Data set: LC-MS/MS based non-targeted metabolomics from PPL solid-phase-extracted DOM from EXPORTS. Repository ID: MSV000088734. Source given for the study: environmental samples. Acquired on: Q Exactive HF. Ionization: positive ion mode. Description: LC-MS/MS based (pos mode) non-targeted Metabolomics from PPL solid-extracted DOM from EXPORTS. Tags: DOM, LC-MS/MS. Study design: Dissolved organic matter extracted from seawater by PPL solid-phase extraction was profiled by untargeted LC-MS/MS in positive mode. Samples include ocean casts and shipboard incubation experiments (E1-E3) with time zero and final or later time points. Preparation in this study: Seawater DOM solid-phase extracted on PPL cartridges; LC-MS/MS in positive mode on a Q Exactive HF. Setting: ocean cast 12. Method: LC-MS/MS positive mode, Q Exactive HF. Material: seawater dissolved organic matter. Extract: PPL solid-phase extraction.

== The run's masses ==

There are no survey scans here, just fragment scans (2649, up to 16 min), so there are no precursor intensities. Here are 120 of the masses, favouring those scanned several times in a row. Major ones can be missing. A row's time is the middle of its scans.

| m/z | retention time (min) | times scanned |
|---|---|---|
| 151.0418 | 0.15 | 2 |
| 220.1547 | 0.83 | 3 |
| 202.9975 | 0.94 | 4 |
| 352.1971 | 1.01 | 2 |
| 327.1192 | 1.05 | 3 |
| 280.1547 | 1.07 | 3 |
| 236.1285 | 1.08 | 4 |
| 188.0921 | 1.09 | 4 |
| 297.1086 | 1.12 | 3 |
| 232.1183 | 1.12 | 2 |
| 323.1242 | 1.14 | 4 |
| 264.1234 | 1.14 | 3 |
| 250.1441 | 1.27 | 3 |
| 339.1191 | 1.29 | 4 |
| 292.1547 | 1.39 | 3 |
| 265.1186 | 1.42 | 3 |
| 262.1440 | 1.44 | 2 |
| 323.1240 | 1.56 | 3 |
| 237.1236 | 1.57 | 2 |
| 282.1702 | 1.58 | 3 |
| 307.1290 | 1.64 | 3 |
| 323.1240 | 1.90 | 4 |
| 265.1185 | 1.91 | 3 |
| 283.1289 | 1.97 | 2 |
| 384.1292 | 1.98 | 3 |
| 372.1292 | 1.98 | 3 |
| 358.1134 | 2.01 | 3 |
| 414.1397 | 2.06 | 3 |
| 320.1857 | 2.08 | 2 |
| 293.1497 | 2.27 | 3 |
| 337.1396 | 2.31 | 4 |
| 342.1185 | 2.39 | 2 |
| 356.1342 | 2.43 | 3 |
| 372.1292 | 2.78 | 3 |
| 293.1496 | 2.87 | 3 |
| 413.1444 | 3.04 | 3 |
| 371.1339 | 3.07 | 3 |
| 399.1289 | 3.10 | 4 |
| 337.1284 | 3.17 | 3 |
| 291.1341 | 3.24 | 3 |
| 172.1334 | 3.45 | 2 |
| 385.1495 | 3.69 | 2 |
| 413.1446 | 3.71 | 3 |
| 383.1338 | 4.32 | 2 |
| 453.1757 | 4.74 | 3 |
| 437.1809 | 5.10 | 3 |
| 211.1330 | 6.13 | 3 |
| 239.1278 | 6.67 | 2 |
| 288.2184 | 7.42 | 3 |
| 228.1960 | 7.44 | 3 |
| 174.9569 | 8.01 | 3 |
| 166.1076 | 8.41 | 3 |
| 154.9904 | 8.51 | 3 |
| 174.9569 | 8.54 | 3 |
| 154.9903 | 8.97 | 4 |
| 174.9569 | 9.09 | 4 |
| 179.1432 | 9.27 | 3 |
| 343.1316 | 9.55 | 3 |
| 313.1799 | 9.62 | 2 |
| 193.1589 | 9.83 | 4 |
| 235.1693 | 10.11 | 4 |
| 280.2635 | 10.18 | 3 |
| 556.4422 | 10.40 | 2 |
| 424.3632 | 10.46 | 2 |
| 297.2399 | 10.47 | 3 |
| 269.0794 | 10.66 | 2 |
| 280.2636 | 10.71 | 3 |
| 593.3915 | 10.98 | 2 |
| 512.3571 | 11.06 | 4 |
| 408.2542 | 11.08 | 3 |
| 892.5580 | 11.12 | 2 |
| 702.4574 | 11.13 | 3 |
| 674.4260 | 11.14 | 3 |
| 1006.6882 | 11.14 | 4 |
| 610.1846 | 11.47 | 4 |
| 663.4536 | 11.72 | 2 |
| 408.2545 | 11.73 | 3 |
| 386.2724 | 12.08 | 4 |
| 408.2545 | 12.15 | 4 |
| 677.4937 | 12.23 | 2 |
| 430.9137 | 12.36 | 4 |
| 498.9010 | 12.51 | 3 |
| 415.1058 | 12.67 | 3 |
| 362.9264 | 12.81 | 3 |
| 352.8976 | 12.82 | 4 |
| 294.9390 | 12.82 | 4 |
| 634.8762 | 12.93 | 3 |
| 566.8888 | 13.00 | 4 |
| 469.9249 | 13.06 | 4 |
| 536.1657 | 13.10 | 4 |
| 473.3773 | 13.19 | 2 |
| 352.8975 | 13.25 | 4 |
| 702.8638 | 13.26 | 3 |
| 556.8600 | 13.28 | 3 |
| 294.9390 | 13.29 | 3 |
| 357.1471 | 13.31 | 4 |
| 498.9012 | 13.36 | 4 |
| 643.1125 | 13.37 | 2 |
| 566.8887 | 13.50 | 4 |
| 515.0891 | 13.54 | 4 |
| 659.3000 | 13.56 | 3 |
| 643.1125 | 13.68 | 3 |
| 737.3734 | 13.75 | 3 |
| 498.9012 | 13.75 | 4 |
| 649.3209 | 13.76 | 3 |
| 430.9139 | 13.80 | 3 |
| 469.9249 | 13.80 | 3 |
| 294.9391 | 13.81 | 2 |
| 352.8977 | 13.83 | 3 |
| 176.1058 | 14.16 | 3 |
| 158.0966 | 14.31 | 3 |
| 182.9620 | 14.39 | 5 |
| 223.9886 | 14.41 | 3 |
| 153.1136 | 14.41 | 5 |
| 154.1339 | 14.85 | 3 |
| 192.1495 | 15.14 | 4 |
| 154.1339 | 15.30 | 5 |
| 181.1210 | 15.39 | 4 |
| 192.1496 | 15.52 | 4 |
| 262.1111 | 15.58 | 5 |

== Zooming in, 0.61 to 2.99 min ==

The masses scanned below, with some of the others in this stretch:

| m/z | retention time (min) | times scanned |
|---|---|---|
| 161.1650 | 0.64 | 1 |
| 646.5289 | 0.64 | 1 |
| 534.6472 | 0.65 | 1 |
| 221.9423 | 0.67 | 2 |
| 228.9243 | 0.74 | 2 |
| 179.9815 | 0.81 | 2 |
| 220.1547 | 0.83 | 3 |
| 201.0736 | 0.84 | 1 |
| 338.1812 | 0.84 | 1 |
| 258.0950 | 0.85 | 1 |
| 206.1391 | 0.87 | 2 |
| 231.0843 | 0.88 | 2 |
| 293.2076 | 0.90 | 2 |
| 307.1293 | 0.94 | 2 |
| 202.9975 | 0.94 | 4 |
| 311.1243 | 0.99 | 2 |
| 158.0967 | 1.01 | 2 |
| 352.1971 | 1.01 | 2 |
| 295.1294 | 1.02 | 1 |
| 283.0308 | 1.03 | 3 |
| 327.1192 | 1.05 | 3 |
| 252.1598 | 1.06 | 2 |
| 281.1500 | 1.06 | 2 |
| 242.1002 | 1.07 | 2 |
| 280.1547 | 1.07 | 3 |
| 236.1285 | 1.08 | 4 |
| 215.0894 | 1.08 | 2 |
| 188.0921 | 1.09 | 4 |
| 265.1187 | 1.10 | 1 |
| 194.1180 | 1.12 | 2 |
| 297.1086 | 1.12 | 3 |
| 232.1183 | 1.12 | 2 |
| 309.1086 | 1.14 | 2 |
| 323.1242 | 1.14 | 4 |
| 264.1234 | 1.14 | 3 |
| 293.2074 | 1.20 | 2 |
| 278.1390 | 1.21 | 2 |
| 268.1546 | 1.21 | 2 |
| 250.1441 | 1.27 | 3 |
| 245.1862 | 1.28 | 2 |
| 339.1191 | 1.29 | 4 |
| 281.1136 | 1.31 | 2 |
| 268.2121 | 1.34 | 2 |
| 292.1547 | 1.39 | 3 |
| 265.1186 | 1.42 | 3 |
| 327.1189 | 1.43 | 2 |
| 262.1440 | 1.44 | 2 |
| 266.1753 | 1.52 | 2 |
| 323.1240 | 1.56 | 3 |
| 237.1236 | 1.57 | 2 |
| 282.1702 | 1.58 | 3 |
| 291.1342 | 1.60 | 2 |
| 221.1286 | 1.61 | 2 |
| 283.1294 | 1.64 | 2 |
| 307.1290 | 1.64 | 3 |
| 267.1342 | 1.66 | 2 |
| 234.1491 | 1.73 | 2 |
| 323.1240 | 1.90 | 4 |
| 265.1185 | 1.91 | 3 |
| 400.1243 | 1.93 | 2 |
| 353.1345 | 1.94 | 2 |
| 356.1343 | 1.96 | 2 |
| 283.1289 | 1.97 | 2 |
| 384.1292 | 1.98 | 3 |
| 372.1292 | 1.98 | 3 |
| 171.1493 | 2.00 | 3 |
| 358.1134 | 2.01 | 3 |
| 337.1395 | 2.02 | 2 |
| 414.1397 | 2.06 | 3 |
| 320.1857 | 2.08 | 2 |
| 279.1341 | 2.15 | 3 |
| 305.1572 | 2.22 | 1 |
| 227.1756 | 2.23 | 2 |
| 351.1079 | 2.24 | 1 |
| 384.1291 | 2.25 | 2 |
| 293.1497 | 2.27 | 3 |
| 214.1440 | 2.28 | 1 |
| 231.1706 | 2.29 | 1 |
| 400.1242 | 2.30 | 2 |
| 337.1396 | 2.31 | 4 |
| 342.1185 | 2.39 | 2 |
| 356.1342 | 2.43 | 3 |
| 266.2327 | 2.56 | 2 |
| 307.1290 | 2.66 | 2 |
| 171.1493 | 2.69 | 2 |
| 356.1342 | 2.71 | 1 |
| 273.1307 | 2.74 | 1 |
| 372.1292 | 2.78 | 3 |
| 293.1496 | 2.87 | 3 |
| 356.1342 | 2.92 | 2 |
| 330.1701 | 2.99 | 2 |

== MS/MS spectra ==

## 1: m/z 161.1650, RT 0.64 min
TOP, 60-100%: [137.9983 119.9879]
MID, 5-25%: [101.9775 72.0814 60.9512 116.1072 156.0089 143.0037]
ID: Best ion formula, uncertain: C8H21N2O+. This spectrum alone may not be enough to confirm it. Much of the strong signal is not assigned to this ion.

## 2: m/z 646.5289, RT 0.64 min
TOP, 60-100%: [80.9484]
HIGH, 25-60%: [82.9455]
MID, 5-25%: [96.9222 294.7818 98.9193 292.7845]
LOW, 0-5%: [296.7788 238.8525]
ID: Likely inorganic or metal-containing ion.

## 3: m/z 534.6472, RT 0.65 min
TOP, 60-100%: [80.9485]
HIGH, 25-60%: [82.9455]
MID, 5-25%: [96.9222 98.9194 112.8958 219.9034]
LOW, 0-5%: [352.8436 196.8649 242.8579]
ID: Likely inorganic or metal-containing ion.

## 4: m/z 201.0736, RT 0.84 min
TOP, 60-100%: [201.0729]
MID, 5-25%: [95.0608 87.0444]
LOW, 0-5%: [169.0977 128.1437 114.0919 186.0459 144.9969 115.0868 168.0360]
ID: By mass alone: 95.0608 C5H7N2+, 87.0444 C4H7O2+.

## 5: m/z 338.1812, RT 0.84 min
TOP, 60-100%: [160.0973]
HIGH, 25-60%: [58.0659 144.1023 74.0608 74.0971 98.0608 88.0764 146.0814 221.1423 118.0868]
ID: Ion C14H28NO8+, likely [M+H]+ of C14H27NO8; structure open.
Peak assignments: 221.1423: C13H19NO2+• | 160.0973: C7H14NO3+ (loss of C7H14O5) | 146.0814: C6H12NO3+ (loss of C8H16O5) | 144.1023: C7H14NO2+ (loss of C7H14O6) | 118.0868: C5H12NO2+ | 98.0608: C5H8NO+ | 88.0764: C4H10NO+ | 74.0971: C4H12N+ | 74.0608: C3H8NO+ | 58.0659: C3H8N+

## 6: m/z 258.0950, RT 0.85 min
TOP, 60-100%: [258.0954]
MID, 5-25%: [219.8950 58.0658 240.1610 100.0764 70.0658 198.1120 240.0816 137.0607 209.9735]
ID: The ion is C9H17NNaO6+. Another ion of the same compound would help confirm this.

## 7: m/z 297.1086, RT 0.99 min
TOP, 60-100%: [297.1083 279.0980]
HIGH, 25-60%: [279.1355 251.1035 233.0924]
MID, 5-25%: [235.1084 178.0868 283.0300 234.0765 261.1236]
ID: Ion C13H17N2O6+, likely [M+H]+ of C13H16N2O6; structure open.
Peak assignments: 297.1083: precursor | 279.0980: C13H15N2O5+ (loss of H2O) | 251.1035: C12H15N2O4+ (loss of CH2O2) | 235.1084: C12H15N2O3+ (loss of CH2O3) | 234.0765: C12H12NO4+ (loss of CH5NO2) | 233.0924: C12H13N2O3+ (loss of CH2O2 + H2O) | 178.0868: C10H12NO2+ (loss of C3H5NO4)
Candidates for C13H16N2O6 [M+H]+, with the chance of each: O=C(O)CCCN=CC=C1C=C(C(=O)O)NC(C(=O)O)C1, p=0.13 | O=C(O)CCC(N=CC=C1C=C(C(=O)O)NCC1)C(=O)O, p=0.04 | Cc1ncc(CO)c(C=NC(CCC(=O)O)C(=O)O)c1O, p=0.04 | none of these, p=0.79

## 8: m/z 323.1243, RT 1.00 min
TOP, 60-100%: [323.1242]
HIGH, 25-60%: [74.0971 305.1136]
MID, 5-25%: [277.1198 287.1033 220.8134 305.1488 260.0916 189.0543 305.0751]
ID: Best ion formula, uncertain: C15H19N2O6+.
Peak assignments: 323.1242: precursor | 305.1136: C15H17N2O5+ (loss of H2O) | 287.1033: C15H15N2O4+ (loss of 2 H2O) | 277.1198: C14H17N2O4+ (loss of CH2O2) | 260.0916: C14H14NO4+ (loss of CH5NO2) | 189.0543: C11H9O3+ (loss of C4H10N2O3) | 74.0971: C4H12N+

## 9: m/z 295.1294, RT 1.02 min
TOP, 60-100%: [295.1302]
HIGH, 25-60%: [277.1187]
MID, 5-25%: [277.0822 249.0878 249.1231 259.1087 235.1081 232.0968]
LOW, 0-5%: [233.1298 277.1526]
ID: Ion C14H19N2O5+, likely [M+H]+ of C14H18N2O5; structure open.
Peak assignments: 295.1302: precursor | 277.1187: C14H17N2O4+ (loss of H2O) | 259.1087: C14H15N2O3+ (loss of 2 H2O) | 249.0878: C12H13N2O4+ (loss of C2H6O) | 235.1081: C12H15N2O3+ (loss of C2H4O2) | 233.1298: C13H17N2O2+ (loss of CH2O3) | 232.0968: C13H14NO3+ (loss of CH5NO2)

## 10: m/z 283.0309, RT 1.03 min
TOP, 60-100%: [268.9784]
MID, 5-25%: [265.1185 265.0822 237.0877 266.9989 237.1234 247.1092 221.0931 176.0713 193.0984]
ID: No confident match or formula.

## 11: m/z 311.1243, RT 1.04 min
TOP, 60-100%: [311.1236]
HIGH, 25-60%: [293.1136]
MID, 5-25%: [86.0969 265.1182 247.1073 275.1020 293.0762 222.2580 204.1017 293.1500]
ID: Ion C14H19N2O6+, likely [M+H]+ of C14H18N2O6; structure open. Likely class: Carboxylic acids and derivatives.
Peak assignments: 311.1236: precursor | 293.1136: C14H17N2O5+ (loss of H2O) | 265.1182: C13H17N2O4+ (loss of CH2O2) | 204.1017: C12H14NO2+ (loss of C2H5NO4) | 86.0969: C5H12N+

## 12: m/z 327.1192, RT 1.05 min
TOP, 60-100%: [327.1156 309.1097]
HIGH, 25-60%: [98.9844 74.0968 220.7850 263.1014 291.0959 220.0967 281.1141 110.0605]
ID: Ion C14H19N2O7+, likely [M+H]+ of C14H18N2O7; structure open.
Peak assignments: 309.1097: C14H17N2O6+ (loss of H2O) | 281.1141: C13H17N2O5+ (loss of CH2O2) | 220.0967: C12H14NO3+ (loss of C2H5NO4) | 110.0605: C6H8NO+ | 74.0968: C4H12N+
Candidates for C14H18N2O7 [M+H]+, with the chance of each: Humilixanthin, O=C(O)C1=CC(=CC=NC(CCCO)C(=O)O)CC(C(=O)O)N1, p=0.34 | O=C(O)C1C=CCC2(O)NC3C(=NC12)CC(O)C(O)C3C(=O)O (in silico), p=0.03 | none of these, p=0.63

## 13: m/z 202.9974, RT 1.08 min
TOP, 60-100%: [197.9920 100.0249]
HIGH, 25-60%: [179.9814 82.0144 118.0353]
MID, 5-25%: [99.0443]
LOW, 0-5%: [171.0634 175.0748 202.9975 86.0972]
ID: Probably not a sample metabolite as such: magnesium adduct ion, MgC4H7N2O4S+.

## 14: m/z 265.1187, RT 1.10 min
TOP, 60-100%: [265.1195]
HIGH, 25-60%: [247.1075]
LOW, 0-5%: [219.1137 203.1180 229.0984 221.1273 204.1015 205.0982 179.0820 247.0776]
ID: The ion is C13H17N2O4+.

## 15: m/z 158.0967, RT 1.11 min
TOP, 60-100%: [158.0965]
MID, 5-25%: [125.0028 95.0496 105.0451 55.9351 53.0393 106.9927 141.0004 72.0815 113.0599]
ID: Unassigned.

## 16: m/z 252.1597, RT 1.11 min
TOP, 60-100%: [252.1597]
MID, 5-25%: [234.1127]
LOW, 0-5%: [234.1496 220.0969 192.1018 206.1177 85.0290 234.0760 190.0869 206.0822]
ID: Best ion formula, uncertain: C14H22NO3+.

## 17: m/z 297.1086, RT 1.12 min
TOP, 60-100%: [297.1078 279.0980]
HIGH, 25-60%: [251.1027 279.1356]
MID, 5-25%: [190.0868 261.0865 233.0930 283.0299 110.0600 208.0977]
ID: Ion C13H17N2O6+, likely [M+H]+ of C13H16N2O6; structure open.
Peak assignments: 297.1078: precursor | 279.0980: C13H15N2O5+ (loss of H2O) | 251.1027: C12H15N2O4+ (loss of CH2O2) | 233.0930: C12H13N2O3+ (loss of CH2O2 + H2O) | 208.0977: C11H14NO3+ (loss of C2H3NO3) | 190.0868: C11H12NO2+ (loss of C2H5NO4) | 110.0600: C6H8NO+ (loss of C7H9NO5)
Candidates for C13H16N2O6 [M+H]+, with the chance of each: Cc1ncc(CO)c(C=NC(CCC(=O)O)C(=O)O)c1O, p=0.20 | none of these, p=0.80

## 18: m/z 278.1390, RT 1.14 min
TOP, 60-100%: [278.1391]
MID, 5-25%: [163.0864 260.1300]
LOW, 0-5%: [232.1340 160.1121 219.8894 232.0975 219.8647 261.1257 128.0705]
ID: Ion C15H20NO4+, likely [M+H]+ of C15H19NO4; structure open.
Peak assignments: 278.1391: precursor | 260.1300: C15H18NO3+ (loss of H2O) | 232.1340: C14H18NO2+ (loss of CH2O2) | 232.0975: C13H14NO3+ (loss of C2H6O) | 160.1121: C11H14N+ (loss of C4H6O4) | 128.0705: C6H10NO2+ (loss of C9H10O2)

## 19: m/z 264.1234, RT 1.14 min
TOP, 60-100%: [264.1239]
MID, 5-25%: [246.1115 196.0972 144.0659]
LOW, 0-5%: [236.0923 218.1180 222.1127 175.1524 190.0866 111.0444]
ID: Ion C14H18NO4+, likely [M+H]+ of C14H17NO4; structure open.
Peak assignments: 264.1239: precursor | 236.0923: C12H14NO4+ (loss of C2H4) | 222.1127: C12H16NO3+ (loss of C2H2O) | 218.1180: C13H16NO2+ (loss of CH2O2) | 196.0972: C10H14NO3+ (loss of C4H4O) | 190.0866: C11H12NO2+ (loss of C3H6O2) | 144.0659: C6H10NO3+ (loss of C8H8O) | 111.0444: C6H7O2+ (loss of C8H11NO2)

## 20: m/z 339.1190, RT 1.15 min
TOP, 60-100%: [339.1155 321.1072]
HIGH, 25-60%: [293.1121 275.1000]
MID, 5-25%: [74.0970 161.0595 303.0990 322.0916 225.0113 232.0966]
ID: Neutral losses: 2 H2O to 303.0990. By mass alone: 74.0970 C4H12N+.

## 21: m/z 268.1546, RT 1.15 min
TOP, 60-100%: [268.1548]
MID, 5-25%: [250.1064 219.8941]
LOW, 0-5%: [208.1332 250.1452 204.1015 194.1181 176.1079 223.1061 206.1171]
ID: Ion C14H22NO4+, likely [M+H]+ of C14H21NO4; structure open.

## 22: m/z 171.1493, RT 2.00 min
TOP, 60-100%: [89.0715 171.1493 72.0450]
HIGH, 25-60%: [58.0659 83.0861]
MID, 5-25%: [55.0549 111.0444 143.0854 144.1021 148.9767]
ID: Ion C9H19N2O+, likely [M+H]+ of C9H18N2O; structure open.
Peak assignments: 171.1493: precursor | 89.0715: C3H9N2O+ (loss of C6H10) | 83.0861: C6H11+ (loss of C3H8N2O) | 72.0450: C3H6NO+ (loss of C6H13N) | 58.0659: C3H8N+ (loss of C6H11NO) | 55.0549: C4H7+ (loss of C5H12N2O)
Candidates for C9H18N2O [M+H]+, with the chance of each: 3-Cyclohexyl-1,1-dimethylurea, CN(C)C(=O)NC1CCCCC1, p=0.44 | none of these, p=0.56

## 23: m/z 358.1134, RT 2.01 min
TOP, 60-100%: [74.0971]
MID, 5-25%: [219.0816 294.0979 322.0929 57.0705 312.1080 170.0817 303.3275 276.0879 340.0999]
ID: Ion C15H20NO9+, likely [M+H]+ of C15H19NO9; structure open.
Peak assignments: 322.0929: C15H16NO7+ (loss of 2 H2O) | 312.1080: C14H18NO7+ (loss of CH2O2) | 294.0979: C14H16NO6+ (loss of CH2O2 + H2O) | 276.0879: C14H14NO5+ | 170.0817: C8H12NO3+ (loss of C7H8O6) | 74.0971: C4H12N+ | 57.0705: C4H9+

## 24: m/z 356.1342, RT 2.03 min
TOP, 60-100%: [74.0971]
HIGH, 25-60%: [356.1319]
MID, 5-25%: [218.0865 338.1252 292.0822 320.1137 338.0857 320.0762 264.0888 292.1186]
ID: The ion is C16H22NO8+.
Peak assignments: 356.1319: precursor | 338.1252: C16H20NO7+ (loss of H2O) | 320.1137: C16H18NO6+ (loss of 2 H2O) | 292.1186: C15H18NO5+ (loss of CH2O2 + H2O) | 292.0822: C14H14NO6+ | 74.0971: C4H12N+

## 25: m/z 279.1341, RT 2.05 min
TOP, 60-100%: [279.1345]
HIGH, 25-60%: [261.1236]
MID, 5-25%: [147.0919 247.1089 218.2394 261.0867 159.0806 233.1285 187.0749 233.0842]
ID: Best ion formula, uncertain: C14H19N2O4+.
Peak assignments: 279.1345: precursor | 261.1236: C14H17N2O3+ (loss of H2O) | 247.1089: C13H15N2O3+ (loss of CH4O) | 233.1285: C13H17N2O2+ (loss of CH2O2) | 159.0806: C11H11O+ (loss of C3H8N2O3) | 147.0919: C9H11N2+ (loss of C5H8O4)

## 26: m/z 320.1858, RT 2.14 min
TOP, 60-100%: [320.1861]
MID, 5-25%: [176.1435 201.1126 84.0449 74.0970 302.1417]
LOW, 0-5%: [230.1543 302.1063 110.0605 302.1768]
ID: Best ion formula, uncertain: C18H26NO4+.
Peak assignments: 320.1861: precursor | 302.1768: C18H24NO3+ (loss of H2O) | 230.1543: C15H20NO+ (loss of C3H6O3) | 201.1126: C10H17O4+ (loss of C8H9N) | 176.1435: C12H18N+ (loss of C6H8O4) | 110.0605: C6H8NO+ | 84.0449: C4H6NO+ | 74.0970: C4H12N+

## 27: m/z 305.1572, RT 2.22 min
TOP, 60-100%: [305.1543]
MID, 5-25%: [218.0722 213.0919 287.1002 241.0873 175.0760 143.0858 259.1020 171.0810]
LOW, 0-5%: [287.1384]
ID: By mass alone: 143.0858 C11H11+.

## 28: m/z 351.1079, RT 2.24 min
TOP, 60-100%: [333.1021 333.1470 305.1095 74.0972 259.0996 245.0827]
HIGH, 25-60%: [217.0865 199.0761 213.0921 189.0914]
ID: Ion C17H19O8+, likely [M+H]+ of C17H18O8; structure open.
Peak assignments: 217.0865: C13H13O3+ (loss of C4H6O5) | 213.0921: C14H13O2+ (loss of C3H6O6) | 199.0761: C13H11O2+ (loss of C4H8O6) | 189.0914: C12H13O2+ (loss of C5H6O6)

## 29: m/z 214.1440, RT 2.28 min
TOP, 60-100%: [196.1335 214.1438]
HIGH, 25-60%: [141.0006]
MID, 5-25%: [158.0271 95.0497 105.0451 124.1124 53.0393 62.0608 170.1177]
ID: The ion is C11H20NO3+. A better scan would help confirm this.
Peak assignments: 214.1438: precursor | 196.1335: C11H18NO2+ (loss of H2O) | 170.1177: C9H16NO2+ (loss of C2H4O) | 124.1124: C8H14N+ (loss of C3H6O3) | 95.0497: C6H7O+ (loss of C5H13NO2) | 62.0608: C2H8NO+ (loss of C9H12O2) | 53.0393: C4H5+ (loss of C7H15NO3)

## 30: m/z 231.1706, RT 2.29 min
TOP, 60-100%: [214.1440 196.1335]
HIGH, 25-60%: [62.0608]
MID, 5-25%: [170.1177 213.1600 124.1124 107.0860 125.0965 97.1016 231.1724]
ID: Tentatively N'-(2-hydroxyethyl)nonanediamide, NC(=O)CCCCCCCC(=O)NCCO (C11H22N2O3, [M+H]+).
Peak assignments: 231.1724: precursor | 214.1440: C11H20NO3+ (loss of NH3) | 213.1600: C11H21N2O2+ (loss of H2O) | 196.1335: C11H18NO2+ (loss of H2O + NH3) | 170.1177: C9H16NO2+ (loss of C2H7NO) | 125.0965: C8H13O+ (loss of C3H10N2O2) | 124.1124: C8H14N+ (loss of C3H9NO3) | 107.0860: C8H11+ | 97.1016: C7H13+ (loss of C4H10N2O3) | 62.0608: C2H8NO+ (loss of C9H15NO2)
Candidates for C11H22N2O3 [M+H]+, with the chance of each: N'-(2-hydroxyethyl)nonanediamide, NC(=O)CCCCCCCC(=O)NCCO, p=0.52 | none of these, p=0.48

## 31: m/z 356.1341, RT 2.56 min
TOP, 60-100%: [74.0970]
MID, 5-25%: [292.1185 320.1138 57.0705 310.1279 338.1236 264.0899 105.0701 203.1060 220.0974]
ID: The ion is C16H22NO8+.
Peak assignments: 338.1236: C16H20NO7+ (loss of H2O) | 320.1138: C16H18NO6+ (loss of 2 H2O) | 292.1185: C15H18NO5+ (loss of CH2O2 + H2O) | 220.0974: C12H14NO3+ (loss of C4H8O5) | 105.0701: C8H9+ | 74.0970: C4H12N+ | 57.0705: C4H9+

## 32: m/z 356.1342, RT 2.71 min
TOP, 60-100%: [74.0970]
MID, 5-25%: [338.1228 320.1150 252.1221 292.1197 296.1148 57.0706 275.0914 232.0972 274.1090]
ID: The ion is C16H22NO8+.
Peak assignments: 296.1148: C14H18NO6+ (loss of C2H4O2) | 292.1197: C15H18NO5+ (loss of CH2O2 + H2O) | 275.0914: C15H15O5+ | 274.1090: C15H16NO4+ | 232.0972: C13H14NO3+ (loss of C3H8O5) | 74.0970: C4H12N+ | 57.0706: C4H9+

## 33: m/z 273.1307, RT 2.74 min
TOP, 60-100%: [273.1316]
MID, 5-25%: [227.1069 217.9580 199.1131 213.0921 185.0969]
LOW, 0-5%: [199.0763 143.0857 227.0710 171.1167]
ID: By mass alone: 143.0857 C11H11+.

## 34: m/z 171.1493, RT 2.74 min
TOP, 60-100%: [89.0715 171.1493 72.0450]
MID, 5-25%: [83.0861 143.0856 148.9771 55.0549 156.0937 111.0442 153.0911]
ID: Tentatively 3-Cyclohexyl-1,1-dimethylurea, CN(C)C(=O)NC1CCCCC1 (C9H18N2O, [M+H]+).
Peak assignments: 171.1493: precursor | 89.0715: C3H9N2O+ (loss of C6H10) | 83.0861: C6H11+ (loss of C3H8N2O) | 72.0450: C3H6NO+ (loss of C6H13N) | 55.0549: C4H7+ (loss of C5H12N2O)
Candidates for C9H18N2O [M+H]+, with the chance of each: 3-Cyclohexyl-1,1-dimethylurea, CN(C)C(=O)NC1CCCCC1, p=0.64 | none of these, p=0.36

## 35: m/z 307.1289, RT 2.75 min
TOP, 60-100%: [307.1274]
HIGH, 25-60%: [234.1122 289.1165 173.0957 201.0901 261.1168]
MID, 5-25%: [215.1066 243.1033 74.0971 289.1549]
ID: By mass alone: 74.0971 C4H12N+.

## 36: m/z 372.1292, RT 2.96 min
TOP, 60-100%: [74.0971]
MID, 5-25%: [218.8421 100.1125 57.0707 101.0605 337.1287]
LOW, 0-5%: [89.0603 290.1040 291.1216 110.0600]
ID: Best ion formula, uncertain: C16H22NO9+. A better scan would help confirm this.
Peak assignments: 101.0605: C5H9O2+ | 100.1125: C6H14N+ | 89.0603: C4H9O2+ | 74.0971: C4H12N+ | 57.0707: C4H9+

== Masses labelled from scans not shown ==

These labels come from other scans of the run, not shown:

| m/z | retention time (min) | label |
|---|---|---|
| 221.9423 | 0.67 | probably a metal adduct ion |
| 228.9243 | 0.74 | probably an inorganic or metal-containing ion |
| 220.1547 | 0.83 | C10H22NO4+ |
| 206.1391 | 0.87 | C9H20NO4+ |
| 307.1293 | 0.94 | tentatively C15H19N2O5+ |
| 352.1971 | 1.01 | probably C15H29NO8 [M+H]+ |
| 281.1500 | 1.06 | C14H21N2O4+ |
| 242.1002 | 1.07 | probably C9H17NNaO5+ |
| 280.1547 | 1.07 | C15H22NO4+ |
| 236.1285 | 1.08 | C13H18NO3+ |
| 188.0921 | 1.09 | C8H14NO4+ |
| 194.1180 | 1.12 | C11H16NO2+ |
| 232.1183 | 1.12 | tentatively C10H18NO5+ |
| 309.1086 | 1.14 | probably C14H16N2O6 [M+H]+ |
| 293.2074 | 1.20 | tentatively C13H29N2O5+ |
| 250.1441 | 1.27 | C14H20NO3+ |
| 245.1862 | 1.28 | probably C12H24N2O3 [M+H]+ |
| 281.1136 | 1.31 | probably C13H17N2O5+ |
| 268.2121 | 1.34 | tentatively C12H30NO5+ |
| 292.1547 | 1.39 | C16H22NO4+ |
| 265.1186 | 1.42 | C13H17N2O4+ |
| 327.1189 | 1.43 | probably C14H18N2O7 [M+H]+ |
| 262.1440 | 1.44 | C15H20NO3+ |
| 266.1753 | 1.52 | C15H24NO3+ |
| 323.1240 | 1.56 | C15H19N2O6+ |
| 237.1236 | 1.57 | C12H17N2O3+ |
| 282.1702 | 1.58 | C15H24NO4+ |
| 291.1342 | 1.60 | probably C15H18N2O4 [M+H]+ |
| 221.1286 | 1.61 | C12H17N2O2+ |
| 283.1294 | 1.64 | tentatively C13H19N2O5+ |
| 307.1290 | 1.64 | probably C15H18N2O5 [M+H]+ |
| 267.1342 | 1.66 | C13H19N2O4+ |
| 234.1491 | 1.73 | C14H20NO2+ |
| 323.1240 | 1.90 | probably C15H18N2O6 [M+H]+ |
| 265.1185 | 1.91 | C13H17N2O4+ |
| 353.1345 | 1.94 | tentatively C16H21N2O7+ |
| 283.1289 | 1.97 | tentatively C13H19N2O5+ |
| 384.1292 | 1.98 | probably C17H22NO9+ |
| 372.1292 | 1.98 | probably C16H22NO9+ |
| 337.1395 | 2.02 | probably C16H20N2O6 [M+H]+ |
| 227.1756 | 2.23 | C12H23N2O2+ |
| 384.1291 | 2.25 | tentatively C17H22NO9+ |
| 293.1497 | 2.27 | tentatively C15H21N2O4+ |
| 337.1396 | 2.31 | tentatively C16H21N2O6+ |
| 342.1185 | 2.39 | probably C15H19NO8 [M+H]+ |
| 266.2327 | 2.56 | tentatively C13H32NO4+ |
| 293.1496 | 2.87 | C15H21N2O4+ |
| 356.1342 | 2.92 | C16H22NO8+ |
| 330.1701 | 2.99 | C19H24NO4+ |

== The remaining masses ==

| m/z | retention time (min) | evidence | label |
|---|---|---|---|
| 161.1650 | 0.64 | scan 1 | tentatively C8H21N2O+ (the spectrum may be mixed) |
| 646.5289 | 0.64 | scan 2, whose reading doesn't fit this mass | unassigned |
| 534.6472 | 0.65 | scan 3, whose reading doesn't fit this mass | unassigned |
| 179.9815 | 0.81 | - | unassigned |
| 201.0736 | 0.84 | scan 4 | unassigned |
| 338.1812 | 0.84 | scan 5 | probably C14H27NO8 [M+H]+ |
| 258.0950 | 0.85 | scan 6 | probably C9H17NNaO6+ |
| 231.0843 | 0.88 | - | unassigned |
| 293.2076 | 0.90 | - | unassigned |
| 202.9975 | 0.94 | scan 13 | probably a magnesium adduct ion |
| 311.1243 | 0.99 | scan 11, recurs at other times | probably C14H18N2O6 [M+H]+ (perhaps background, or a peak's tail) |
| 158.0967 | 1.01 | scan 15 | unassigned |
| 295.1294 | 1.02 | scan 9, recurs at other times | probably C14H18N2O5 [M+H]+ (perhaps background, or a peak's tail) |
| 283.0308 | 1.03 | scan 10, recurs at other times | unassigned (perhaps background, or a peak's tail) |
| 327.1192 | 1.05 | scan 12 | probably C14H18N2O7 [M+H]+ |
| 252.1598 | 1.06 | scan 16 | tentatively C14H22NO3+ |
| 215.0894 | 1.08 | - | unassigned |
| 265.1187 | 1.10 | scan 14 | probably C13H17N2O4+ |
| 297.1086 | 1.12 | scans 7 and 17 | probably C13H16N2O6 [M+H]+ |
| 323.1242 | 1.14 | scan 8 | tentatively C15H19N2O6+ |
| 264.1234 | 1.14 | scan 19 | probably C14H17NO4 [M+H]+ |
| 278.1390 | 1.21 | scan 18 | probably C15H19NO4 [M+H]+ |
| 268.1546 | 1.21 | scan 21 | probably C14H21NO4 [M+H]+ |
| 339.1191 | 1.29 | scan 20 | unassigned |
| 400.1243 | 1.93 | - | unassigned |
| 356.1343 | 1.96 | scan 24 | C16H22NO8+ |
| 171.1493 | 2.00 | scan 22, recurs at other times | probably C9H18N2O [M+H]+ (perhaps background, or a peak's tail) |
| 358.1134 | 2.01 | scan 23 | probably C15H19NO9 [M+H]+ |
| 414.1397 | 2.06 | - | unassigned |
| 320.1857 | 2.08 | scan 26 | tentatively C18H26NO4+ |
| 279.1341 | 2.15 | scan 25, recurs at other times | tentatively C14H19N2O4+ (perhaps background, or a peak's tail) |
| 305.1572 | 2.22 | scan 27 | unassigned |
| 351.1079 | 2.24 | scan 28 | probably C17H18O8 [M+H]+ |
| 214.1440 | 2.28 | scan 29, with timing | probably [M+H-NH3]+ of the molecule that gives 231.1706 (tentatively N'-(2-hydroxyethyl)nonanediamide) |
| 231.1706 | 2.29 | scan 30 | tentatively N'-(2-hydroxyethyl)nonanediamide, C11H22N2O3 [M+H]+ |
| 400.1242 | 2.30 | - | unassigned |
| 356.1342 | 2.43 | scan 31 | C16H22NO8+ |
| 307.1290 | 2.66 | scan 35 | unassigned |
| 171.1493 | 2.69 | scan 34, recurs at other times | tentatively 3-Cyclohexyl-1,1-dimethylurea, C9H18N2O [M+H]+ (perhaps background, or a peak's tail) |
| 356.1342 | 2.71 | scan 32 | C16H22NO8+ |
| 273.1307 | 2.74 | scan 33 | unassigned |
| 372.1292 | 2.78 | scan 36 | tentatively C16H22NO9+ |

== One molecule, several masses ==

- At 2.29 min, 2 masses probably come from one molecule, tentatively N'-(2-hydroxyethyl)nonanediamide (C11H22N2O3): 231.1706 [M+H]+ and 214.1440 [M+H-NH3]+.